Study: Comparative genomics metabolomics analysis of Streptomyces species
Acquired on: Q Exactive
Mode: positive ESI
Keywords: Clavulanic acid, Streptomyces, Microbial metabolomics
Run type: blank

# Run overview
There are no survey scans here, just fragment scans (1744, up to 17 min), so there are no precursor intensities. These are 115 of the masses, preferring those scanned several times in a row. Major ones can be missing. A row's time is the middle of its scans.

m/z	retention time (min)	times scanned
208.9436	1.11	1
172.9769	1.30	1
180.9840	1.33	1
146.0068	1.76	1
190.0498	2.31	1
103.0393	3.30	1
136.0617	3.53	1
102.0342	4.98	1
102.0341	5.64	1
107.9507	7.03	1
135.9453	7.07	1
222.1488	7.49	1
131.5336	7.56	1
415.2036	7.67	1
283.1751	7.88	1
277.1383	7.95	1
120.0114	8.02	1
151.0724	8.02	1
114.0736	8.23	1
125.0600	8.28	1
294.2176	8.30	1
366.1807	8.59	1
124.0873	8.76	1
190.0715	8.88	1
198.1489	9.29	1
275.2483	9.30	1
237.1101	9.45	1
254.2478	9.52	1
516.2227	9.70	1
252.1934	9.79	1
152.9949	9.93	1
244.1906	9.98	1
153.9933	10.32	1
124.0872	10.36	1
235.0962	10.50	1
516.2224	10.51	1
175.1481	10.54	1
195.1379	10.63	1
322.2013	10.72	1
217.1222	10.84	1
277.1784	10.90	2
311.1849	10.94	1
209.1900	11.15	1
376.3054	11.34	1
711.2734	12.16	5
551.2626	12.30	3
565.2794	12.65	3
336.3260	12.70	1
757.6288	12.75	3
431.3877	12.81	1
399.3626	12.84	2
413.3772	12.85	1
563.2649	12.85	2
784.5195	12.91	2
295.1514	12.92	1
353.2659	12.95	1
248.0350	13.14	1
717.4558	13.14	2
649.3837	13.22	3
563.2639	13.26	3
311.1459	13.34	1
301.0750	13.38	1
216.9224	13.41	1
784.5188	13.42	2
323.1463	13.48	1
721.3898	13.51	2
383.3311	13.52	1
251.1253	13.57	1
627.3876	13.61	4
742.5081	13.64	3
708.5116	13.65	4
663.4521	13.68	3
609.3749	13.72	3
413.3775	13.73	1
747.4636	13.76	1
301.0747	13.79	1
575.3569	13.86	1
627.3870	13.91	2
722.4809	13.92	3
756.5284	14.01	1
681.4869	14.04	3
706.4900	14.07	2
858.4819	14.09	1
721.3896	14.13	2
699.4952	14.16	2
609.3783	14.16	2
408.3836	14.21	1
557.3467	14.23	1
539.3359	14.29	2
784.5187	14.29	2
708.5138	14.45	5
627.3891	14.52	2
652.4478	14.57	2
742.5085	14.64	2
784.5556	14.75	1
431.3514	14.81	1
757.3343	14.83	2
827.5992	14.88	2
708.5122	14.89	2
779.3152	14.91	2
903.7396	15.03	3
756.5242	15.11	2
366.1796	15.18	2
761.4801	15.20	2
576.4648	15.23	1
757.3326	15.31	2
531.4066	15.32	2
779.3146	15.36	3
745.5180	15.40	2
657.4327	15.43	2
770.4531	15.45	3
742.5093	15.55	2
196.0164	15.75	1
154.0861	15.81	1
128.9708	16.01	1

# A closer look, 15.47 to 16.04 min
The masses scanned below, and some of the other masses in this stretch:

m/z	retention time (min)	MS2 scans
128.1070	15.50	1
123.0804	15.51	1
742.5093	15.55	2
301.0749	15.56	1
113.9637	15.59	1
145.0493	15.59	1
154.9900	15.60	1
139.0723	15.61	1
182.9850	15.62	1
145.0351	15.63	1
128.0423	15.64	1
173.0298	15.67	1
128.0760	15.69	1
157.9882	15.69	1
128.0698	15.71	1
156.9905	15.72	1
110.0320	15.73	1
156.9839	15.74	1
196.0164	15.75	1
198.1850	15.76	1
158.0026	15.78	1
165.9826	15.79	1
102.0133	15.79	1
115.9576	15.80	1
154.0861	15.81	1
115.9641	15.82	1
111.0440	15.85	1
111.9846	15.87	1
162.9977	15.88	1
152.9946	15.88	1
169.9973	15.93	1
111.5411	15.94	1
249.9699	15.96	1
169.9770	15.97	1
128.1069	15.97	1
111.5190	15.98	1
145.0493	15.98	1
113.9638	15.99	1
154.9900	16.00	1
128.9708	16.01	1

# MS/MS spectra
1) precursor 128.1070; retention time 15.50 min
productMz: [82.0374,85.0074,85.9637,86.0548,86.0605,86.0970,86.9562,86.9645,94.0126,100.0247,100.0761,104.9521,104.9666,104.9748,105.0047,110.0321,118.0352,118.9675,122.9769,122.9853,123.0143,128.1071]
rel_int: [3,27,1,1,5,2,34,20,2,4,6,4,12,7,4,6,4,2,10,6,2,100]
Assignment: Best ion formula, uncertain: C7H14NO+.

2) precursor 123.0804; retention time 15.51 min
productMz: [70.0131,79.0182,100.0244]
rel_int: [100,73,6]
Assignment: Ion C8H11O+, likely [M+H]+ of C8H10O; structure open. Much of the strong signal is not assigned to this ion.

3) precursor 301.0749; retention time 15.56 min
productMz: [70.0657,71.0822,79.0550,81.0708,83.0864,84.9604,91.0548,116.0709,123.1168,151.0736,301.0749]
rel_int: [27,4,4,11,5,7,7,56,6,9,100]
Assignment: Fragments with one fitting formula: 123.1168 C9H15+, 91.0548 C7H7+, 70.0657 C4H8N+. Often a marker: 70.0657 (proline immonium); isomers are possible. Ranked ion formulas (unconfirmed): C8H14N4NaO7+, score 0.11.

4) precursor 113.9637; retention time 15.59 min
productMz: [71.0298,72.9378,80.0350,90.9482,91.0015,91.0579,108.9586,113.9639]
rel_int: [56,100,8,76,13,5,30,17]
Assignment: Probably not a sample metabolite as such: iron adduct ion, FeC2H4NO+.

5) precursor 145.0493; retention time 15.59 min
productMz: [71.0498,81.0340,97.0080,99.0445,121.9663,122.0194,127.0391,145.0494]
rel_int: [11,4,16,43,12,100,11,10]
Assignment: The ion is C6H9O4+. Much of the strong signal is not assigned to this ion.

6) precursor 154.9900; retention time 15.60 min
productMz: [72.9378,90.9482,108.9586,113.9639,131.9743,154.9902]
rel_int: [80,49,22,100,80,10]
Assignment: Reads as inorganic or metal-containing ion.

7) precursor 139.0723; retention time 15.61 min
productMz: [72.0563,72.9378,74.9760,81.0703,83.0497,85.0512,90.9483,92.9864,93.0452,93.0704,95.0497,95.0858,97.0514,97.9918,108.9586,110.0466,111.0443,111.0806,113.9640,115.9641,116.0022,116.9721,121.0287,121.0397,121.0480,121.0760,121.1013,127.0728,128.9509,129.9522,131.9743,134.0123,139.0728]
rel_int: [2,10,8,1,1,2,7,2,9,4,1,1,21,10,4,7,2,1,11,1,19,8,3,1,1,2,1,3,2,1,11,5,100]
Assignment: Fragments with one fitting formula: 97.0514 C3H5N4+.

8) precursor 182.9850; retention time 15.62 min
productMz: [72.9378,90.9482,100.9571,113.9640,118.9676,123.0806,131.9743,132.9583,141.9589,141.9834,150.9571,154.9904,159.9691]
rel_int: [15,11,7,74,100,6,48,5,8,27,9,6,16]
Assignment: Reads as inorganic or metal-containing ion.

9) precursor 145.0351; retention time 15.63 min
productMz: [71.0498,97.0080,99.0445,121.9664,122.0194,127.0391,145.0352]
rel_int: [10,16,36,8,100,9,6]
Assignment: Not annotated.

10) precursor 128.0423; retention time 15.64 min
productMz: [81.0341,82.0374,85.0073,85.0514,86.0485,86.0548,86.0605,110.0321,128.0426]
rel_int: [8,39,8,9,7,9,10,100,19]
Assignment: The ion is C6H7O3+. What was isolated is the M+1 isotope of that ion.

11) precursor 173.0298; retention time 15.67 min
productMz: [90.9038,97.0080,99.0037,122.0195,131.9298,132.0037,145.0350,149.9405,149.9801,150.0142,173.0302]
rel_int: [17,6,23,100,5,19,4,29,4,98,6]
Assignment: Reads as inorganic or metal-containing ion. A better scan would help confirm this.

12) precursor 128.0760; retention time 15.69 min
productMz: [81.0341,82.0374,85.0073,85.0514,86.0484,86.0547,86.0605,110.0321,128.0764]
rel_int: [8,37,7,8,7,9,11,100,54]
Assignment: Unassigned.

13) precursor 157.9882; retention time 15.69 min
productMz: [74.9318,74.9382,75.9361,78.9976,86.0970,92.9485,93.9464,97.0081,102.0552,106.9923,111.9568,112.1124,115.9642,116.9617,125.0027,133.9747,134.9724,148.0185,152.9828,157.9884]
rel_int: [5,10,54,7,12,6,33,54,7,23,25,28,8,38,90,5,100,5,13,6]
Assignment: Reads as inorganic or metal-containing ion.

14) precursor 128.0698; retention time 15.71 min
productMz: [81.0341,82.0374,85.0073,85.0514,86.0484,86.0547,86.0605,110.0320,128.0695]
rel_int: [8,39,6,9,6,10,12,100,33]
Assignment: Neutral losses: C2H2O to 86.0605. Fragments with one fitting formula: 86.0605 C4H8NO+, 81.0341 C5H5O+.

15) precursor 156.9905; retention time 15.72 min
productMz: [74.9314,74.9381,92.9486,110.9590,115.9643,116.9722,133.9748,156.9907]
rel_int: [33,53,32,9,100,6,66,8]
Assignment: Reads as inorganic or metal-containing ion.

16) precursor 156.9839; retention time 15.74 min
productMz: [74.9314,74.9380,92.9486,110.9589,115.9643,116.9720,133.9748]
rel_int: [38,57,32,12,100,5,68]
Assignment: Reads as inorganic or metal-containing ion.

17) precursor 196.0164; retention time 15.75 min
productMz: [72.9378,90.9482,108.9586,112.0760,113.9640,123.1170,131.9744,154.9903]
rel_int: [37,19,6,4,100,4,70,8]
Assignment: Reads as inorganic or metal-containing ion.

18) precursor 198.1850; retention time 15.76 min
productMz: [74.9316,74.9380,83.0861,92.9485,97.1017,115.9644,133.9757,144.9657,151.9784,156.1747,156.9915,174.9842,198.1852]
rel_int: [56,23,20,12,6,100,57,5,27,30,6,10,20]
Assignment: The ion is C12H24NO+. A better scan would help confirm this. Much of the strong signal is not assigned to this ion.

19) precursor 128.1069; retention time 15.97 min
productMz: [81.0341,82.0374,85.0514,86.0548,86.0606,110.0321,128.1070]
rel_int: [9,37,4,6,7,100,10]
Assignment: Best ion formula, uncertain: C7H14NO+. Much of the strong signal is not assigned to this ion.

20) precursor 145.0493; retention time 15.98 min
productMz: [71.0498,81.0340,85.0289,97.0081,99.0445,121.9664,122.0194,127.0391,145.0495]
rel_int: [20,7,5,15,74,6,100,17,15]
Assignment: The ion is C6H9O4+.

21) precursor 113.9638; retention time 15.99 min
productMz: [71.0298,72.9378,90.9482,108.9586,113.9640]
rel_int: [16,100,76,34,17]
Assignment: Probably not a sample metabolite as such: iron adduct ion, FeC2H4NO+.

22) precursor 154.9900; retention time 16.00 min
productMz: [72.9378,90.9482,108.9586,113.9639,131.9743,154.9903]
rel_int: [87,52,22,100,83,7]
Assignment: Reads as inorganic or metal-containing ion.

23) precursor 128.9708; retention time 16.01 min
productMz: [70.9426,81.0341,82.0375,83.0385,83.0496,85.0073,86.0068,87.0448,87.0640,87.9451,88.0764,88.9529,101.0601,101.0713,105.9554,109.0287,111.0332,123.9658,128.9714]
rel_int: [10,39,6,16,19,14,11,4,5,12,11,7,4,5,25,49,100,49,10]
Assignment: No annotation.

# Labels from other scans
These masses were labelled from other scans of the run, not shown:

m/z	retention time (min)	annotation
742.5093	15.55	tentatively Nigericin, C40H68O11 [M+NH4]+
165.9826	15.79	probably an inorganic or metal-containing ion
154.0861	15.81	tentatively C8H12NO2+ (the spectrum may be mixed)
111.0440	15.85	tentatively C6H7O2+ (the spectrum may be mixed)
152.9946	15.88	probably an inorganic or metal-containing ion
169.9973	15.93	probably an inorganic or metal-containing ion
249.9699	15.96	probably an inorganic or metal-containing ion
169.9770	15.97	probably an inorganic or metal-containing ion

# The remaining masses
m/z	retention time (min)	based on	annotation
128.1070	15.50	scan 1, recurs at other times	tentatively C7H14NO+ (perhaps background, or a peak's tail)
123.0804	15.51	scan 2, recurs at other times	probably C8H10O [M+H]+ (the spectrum may be mixed) (perhaps background, or a peak's tail)
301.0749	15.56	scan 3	unknown
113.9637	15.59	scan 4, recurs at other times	probably an iron adduct ion (perhaps background, or a peak's tail)
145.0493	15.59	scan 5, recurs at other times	probably C6H9O4+ (the spectrum may be mixed) (perhaps background, or a peak's tail)
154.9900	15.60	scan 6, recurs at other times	probably an inorganic or metal-containing ion (perhaps background, or a peak's tail)
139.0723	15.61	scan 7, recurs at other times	unknown (perhaps background, or a peak's tail)
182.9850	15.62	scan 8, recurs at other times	probably an inorganic or metal-containing ion (perhaps background, or a peak's tail)
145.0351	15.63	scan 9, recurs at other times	unknown (perhaps background, or a peak's tail)
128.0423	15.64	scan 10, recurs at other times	perhaps an isotope peak of C6H7O3+ (perhaps background, or a peak's tail)
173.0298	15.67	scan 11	probably an inorganic or metal-containing ion
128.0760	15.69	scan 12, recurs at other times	unknown (perhaps background, or a peak's tail)
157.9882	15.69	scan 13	probably an inorganic or metal-containing ion
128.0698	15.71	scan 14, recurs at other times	unknown (perhaps background, or a peak's tail)
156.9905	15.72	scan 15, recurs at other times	probably an inorganic or metal-containing ion (perhaps background, or a peak's tail)
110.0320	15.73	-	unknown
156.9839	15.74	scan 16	probably an inorganic or metal-containing ion
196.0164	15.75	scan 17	probably an inorganic or metal-containing ion
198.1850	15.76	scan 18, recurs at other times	probably C12H24NO+ (the spectrum may be mixed) (perhaps background, or a peak's tail)
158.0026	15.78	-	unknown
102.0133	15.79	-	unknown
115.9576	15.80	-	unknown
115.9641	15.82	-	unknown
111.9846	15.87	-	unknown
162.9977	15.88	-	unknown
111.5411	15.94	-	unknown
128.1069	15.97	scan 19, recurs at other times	tentatively C7H14NO+ (the spectrum may be mixed) (perhaps background, or a peak's tail)
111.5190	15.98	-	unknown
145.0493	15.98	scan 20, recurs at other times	probably C6H9O4+ (perhaps background, or a peak's tail)
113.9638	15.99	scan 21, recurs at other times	probably an iron adduct ion (perhaps background, or a peak's tail)
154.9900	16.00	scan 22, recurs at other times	probably an inorganic or metal-containing ion (perhaps background, or a peak's tail)
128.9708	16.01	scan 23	unknown